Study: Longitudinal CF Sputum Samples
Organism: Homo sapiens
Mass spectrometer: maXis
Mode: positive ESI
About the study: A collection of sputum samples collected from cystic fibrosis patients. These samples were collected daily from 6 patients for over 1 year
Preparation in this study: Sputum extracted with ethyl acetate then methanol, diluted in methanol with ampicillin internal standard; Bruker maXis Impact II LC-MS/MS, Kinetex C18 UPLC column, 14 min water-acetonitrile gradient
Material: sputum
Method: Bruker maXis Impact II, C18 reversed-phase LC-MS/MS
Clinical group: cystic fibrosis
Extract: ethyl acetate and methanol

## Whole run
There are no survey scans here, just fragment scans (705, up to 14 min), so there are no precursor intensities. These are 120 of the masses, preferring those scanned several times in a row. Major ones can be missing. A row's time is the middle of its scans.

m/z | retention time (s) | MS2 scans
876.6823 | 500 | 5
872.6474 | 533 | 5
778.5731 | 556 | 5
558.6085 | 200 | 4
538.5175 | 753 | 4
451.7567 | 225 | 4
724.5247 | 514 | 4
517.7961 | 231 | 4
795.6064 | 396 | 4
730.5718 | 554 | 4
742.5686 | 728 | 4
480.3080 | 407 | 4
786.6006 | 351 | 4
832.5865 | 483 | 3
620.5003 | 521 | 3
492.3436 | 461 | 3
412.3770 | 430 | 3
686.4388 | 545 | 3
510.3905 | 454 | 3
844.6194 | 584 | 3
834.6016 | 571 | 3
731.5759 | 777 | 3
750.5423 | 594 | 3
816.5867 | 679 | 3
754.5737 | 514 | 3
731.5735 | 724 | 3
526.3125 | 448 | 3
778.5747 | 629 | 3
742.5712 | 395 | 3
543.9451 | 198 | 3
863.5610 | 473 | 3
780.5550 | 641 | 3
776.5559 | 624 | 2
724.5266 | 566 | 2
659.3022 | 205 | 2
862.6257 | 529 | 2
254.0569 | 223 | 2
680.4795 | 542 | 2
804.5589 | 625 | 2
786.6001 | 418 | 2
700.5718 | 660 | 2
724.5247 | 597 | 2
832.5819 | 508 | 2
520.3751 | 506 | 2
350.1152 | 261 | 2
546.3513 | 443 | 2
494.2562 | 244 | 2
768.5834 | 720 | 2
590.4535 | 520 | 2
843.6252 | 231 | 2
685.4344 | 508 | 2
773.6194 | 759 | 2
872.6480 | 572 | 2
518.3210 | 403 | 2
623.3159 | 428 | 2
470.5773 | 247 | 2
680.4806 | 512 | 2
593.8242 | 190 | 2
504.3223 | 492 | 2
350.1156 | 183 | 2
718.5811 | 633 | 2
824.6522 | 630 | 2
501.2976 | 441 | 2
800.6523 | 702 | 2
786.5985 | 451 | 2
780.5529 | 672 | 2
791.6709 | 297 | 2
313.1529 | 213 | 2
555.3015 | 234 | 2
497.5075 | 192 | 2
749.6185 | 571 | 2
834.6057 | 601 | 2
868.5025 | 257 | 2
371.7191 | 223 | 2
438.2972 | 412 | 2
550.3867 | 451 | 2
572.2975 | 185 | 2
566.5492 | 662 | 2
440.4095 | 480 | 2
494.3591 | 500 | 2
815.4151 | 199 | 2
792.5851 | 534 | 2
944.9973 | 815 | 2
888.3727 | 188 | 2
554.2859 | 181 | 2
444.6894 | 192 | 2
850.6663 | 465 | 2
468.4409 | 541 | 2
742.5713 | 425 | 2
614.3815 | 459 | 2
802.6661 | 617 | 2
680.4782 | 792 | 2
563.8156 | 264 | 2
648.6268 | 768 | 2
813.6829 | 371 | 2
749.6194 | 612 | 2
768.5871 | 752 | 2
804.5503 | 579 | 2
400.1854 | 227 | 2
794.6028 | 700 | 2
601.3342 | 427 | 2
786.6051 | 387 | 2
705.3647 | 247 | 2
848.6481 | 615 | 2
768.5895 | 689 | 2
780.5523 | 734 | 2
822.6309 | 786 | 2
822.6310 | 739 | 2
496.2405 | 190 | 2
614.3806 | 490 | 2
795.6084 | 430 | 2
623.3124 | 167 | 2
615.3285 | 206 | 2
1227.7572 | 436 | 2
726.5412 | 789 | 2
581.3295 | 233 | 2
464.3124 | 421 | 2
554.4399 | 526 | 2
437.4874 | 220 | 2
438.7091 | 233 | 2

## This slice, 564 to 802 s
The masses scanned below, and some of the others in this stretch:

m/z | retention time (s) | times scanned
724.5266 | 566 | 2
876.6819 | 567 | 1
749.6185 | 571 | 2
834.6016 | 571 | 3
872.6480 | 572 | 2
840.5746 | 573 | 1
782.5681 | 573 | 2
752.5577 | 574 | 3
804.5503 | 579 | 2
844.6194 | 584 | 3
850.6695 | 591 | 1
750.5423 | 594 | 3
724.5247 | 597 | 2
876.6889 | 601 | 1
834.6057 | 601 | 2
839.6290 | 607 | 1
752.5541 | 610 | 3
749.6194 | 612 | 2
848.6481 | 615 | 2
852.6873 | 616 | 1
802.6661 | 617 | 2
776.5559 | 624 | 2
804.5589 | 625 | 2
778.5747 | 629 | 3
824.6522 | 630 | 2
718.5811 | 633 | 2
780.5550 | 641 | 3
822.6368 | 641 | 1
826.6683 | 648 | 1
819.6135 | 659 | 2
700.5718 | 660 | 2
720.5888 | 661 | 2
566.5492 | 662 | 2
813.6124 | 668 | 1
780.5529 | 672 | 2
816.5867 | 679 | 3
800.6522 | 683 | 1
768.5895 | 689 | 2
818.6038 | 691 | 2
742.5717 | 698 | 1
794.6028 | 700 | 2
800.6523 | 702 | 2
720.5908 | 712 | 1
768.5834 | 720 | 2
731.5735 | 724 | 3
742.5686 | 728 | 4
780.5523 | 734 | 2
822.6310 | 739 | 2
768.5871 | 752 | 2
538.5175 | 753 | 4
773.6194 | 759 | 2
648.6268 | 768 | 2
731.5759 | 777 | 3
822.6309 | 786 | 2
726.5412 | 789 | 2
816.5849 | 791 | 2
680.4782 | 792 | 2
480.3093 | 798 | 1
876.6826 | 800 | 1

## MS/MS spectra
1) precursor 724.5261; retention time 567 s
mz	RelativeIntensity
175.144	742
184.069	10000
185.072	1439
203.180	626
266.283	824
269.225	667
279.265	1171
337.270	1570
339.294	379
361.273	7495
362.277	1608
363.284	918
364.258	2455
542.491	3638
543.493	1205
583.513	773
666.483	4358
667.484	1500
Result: The ion is C41H75NO7P+. Likely class: Glycerophospholipids.
Annotated peaks:
m/z 666.483 C38H69NO6P+ loss of C3H6O
m/z 542.491 C36H64NO2+ loss of C5H11O5P
m/z 364.258 C18H39NO4P+
m/z 361.273 C23H37O3+
m/z 337.270 C21H37O3+
m/z 279.265 C19H35O+
m/z 269.225 C20H29+
m/z 266.283 C18H36N+
m/z 203.180 C15H23+

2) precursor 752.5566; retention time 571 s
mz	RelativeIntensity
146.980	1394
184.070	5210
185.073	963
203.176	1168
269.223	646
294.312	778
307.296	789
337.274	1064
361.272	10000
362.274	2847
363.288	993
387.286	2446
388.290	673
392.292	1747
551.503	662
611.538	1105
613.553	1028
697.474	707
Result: The ion is C43H79NO7P+. Likely class: Glycerophospholipids.
Annotated peaks:
m/z 613.553 C41H73O3+ loss of C2H6NO4P
m/z 611.538 C41H71O3+ loss of C2H8NO4P
m/z 551.503 C35H67O4+
m/z 387.286 C25H39O3+
m/z 363.288 C23H39O3+
m/z 361.272 C23H37O3+
m/z 337.274 C21H37O3+
m/z 307.296 C21H39O+

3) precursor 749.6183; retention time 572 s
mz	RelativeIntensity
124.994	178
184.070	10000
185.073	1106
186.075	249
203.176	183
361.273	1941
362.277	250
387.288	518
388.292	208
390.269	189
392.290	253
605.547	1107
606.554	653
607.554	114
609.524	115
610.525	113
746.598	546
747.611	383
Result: Best ion formula, uncertain: C41H86N2O7P+. Another ion of the same compound would help confirm this.

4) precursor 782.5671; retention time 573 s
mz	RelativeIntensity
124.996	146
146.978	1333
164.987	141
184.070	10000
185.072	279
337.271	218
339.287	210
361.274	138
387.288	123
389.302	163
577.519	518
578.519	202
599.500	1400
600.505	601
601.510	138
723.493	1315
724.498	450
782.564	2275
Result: The ion is C42H82NNaO8P+. Likely class: Glycerophospholipids.
Annotated peaks:
m/z 782.564 C42H82NNaO8P+ (precursor)
m/z 723.493 C39H73NaO8P+ loss of C3H9N

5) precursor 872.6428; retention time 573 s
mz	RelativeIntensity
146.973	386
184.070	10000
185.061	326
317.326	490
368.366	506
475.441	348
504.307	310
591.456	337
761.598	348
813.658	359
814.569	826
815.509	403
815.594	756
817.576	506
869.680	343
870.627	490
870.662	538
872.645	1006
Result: Best ion formula, uncertain: C52H91NO7P+. A better scan would help confirm this.

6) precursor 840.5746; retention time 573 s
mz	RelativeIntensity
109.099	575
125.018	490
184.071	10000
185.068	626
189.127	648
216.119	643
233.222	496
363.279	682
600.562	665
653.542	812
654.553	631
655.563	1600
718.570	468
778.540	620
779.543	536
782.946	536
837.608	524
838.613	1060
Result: Best ion formula, uncertain: C46H83NO10P+.

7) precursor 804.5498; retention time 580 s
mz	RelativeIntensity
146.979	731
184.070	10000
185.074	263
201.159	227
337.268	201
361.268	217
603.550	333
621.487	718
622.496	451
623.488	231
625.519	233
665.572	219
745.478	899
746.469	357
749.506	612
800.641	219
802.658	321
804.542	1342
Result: The ion is C46H79NO8P+.

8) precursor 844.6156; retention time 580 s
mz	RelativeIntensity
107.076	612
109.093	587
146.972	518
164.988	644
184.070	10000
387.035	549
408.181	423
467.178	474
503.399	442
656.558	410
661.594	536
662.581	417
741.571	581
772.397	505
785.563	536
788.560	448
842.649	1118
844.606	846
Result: Best ion formula, uncertain: C48H88NNaO7P+. Another ion of the same compound would help confirm this.
Annotated peaks:
m/z 788.560 C44H80NNaO7P+ loss of C4H8

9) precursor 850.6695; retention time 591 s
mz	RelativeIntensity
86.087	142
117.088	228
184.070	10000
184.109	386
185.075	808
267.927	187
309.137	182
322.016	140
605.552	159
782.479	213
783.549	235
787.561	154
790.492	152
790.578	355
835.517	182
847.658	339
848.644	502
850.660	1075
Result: The ion is C50H93NO7P+. A better scan would help confirm this.

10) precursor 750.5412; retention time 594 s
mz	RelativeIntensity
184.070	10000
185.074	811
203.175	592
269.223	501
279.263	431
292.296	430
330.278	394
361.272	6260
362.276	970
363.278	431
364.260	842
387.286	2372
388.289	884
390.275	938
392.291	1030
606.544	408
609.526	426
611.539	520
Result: The ion is C43H77NO7P+.

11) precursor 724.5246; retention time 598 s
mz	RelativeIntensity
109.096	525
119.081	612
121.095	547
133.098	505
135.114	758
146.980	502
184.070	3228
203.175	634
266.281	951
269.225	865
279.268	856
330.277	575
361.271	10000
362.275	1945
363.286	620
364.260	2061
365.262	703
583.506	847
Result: The ion is C41H75NO7P+.
Annotated peaks:
m/z 583.506 C39H67O3+ loss of C2H8NO4P
m/z 363.286 C23H39O3+
m/z 361.271 C23H37O3+
m/z 330.277 C22H36NO+
m/z 279.268 C19H35O+
m/z 269.225 C20H29+
m/z 266.281 C18H36N+

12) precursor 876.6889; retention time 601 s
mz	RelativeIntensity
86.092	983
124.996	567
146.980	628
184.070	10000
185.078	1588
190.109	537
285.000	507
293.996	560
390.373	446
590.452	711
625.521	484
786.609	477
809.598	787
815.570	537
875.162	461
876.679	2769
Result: The ion is C52H95NO7P+. A better scan would help confirm this.

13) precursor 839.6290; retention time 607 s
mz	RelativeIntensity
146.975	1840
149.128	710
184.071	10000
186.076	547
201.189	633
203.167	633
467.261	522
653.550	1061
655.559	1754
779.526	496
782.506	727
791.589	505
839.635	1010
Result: Best ion formula, uncertain: C47H88N2O8P+.
Annotated peaks:
m/z 149.128 C6H17N2O2+

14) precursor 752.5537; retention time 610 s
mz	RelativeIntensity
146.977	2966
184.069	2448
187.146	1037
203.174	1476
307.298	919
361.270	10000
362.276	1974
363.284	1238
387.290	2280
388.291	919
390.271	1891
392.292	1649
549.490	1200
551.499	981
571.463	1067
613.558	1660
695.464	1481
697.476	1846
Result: The ion is C43H79NO7P+. Likely class: Glycerophospholipids.
Annotated peaks:
m/z 613.558 C41H73O3+ loss of C2H6NO4P
m/z 551.499 C35H67O4+
m/z 387.290 C25H39O3+
m/z 361.270 C23H37O3+
m/z 307.298 C21H39O+
m/z 187.146 C14H19+

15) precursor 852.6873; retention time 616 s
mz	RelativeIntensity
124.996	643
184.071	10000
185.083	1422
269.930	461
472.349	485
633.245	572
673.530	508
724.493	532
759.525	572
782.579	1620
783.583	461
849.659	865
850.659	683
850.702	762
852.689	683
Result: Level 3: PC O-42:4 | C50H94NO7P | [M+H]+.

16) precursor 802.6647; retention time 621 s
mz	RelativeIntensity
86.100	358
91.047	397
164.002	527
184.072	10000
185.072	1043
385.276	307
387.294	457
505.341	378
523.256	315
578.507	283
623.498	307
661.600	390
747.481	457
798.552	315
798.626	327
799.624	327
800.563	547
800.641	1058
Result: ether phosphatidylcholine; PC O-38:1; C46H92NO7P; [M+H]+.

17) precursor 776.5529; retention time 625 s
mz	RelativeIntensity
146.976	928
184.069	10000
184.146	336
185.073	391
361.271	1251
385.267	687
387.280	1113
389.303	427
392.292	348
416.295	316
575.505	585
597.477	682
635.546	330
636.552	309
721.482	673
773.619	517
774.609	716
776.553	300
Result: Best ion formula, uncertain: C45H79NO7P+. Some main peaks are unassigned, so the spectrum may be mixed.

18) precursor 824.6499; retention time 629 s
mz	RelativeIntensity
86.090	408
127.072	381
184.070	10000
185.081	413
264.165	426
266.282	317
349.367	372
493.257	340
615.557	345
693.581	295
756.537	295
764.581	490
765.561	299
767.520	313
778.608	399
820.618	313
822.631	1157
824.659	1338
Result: Best ion formula, uncertain: C48H91NO7P+. A better scan would help confirm this.

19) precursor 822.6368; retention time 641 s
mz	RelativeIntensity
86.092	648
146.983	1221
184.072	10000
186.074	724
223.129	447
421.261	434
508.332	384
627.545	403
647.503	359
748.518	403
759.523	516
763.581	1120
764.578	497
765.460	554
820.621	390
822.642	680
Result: Ion C48H89NO7P+, likely [M+H]+ of C48H88NO7P; structure open. Likely class: Glycerophospholipids.
Annotated peaks:
m/z 822.642 C48H89NO7P+ (precursor)
m/z 146.983 C4H4O4P+

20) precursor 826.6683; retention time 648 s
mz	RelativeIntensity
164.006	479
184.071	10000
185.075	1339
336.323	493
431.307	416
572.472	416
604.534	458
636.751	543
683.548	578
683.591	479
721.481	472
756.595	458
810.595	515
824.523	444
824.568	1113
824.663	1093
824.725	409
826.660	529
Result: ether phosphatidylcholine; PC O-40:3; C48H92NO7P; [M+H]+. Sum composition; the individual chains are not resolved.
Annotated peaks:
m/z 826.660 C48H93NO7P+ (precursor)
m/z 756.595 C43H83NO7P+ loss of C5H10
m/z 336.323 C22H42NO+

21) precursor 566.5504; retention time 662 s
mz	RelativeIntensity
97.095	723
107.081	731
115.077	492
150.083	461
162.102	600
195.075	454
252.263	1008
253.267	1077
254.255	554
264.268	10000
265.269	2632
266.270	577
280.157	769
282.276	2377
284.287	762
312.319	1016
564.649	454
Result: ceramide; Cer 18:1;O2/18:0; C36H71NO3; [M+H]+.
Annotated peaks:
m/z 264.268 C18H34N+

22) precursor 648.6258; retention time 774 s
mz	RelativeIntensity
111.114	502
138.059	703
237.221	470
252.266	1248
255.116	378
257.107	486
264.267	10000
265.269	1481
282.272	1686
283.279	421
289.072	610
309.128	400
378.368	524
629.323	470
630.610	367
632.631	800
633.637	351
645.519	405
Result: Ion C42H82NO3+, likely [M+H]+ of C42H81NO3; structure open. Likely class: Sphingolipids.
Annotated peaks:
m/z 264.267 C18H34N+
m/z 252.266 C17H34N+
m/z 237.221 C16H29O+

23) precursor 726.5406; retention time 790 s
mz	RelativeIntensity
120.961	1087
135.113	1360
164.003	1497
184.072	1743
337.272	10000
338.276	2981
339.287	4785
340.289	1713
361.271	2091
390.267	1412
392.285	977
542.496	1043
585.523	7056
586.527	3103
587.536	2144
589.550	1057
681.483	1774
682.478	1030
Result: The ion is C41H77NO7P+.
Annotated peaks:
m/z 682.478 C38H69NO7P+ loss of C3H8
m/z 681.483 C39H70O7P+ loss of C2H7N
m/z 587.536 C39H71O3+ loss of C2H6NO4P
m/z 585.523 C39H69O3+ loss of C2H8NO4P
m/z 361.271 C23H37O3+
m/z 339.287 C21H39O3+
m/z 337.272 C21H37O3+

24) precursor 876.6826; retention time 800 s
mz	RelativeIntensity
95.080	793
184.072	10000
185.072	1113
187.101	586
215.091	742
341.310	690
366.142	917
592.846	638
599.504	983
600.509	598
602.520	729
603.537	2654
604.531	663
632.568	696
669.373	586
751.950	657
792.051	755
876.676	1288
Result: Lipid: PC O-44:6 (C52H94NO7P, [M+H]+). Only the total of carbons and double bonds is known.
Annotated peaks:
m/z 876.676 C52H95NO7P+ (precursor)
m/z 632.568 C37H79NO4P+
m/z 604.531 C38H70NO4+
m/z 603.537 C39H71O4+
m/z 600.509 C35H71NO4P+
m/z 599.504 C39H67O4+

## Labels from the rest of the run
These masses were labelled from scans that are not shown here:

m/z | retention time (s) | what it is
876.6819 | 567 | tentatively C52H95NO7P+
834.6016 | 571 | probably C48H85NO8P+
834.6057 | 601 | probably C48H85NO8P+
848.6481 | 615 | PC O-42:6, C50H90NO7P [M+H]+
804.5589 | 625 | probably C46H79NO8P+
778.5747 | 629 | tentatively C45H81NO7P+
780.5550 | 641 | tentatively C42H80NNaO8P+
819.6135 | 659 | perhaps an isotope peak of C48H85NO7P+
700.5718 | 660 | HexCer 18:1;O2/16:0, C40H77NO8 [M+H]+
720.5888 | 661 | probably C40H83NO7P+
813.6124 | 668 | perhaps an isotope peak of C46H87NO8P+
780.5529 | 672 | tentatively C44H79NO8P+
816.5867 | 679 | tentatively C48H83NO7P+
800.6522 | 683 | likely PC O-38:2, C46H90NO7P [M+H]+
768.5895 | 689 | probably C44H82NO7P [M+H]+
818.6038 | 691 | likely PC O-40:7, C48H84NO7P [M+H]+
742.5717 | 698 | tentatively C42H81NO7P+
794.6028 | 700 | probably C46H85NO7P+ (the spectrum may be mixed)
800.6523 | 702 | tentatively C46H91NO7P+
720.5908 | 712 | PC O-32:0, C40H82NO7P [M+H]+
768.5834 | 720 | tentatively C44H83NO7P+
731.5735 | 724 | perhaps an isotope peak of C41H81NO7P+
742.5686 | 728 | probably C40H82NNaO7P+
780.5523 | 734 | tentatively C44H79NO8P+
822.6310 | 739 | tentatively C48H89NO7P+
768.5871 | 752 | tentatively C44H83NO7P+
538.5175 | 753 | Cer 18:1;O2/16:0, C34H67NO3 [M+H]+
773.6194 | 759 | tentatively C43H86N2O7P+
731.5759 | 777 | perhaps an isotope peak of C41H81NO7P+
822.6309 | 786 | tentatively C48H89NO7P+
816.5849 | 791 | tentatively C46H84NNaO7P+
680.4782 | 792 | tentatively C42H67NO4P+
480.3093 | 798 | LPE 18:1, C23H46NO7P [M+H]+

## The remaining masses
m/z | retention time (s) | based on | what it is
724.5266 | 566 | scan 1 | C41H75NO7P+
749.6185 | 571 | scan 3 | tentatively C41H86N2O7P+
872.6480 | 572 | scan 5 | tentatively C52H91NO7P+
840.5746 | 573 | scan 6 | tentatively C46H83NO10P+
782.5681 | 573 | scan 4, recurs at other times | C42H82NNaO8P+ (perhaps background, or a peak's tail)
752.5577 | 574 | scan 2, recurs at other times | C43H79NO7P+ (perhaps background, or a peak's tail)
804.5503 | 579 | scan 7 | probably C46H79NO8P+
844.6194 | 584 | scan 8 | tentatively C48H88NNaO7P+
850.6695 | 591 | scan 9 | probably C50H93NO7P+
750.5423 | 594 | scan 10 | probably C43H77NO7P+
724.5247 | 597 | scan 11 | C41H75NO7P+
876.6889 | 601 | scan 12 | probably C52H95NO7P+
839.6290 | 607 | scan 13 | tentatively C47H88N2O8P+
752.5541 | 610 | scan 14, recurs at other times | C43H79NO7P+ (perhaps background, or a peak's tail)
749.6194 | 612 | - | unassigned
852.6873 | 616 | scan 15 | PC O-42:4, C50H94NO7P [M+H]+
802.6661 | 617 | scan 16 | PC O-38:1, C46H92NO7P [M+H]+
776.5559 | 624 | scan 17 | tentatively C45H79NO7P+ (the spectrum may be mixed)
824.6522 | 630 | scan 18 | tentatively C48H91NO7P+
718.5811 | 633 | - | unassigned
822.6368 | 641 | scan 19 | probably C48H88NO7P [M+H]+
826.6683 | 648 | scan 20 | PC O-40:3, C48H92NO7P [M+H]+
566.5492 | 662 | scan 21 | Cer 18:1;O2/18:0, C36H71NO3 [M+H]+
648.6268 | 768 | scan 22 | probably C42H81NO3 [M+H]+
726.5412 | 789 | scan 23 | C41H77NO7P+
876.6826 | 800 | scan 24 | PC O-44:6, C52H94NO7P [M+H]+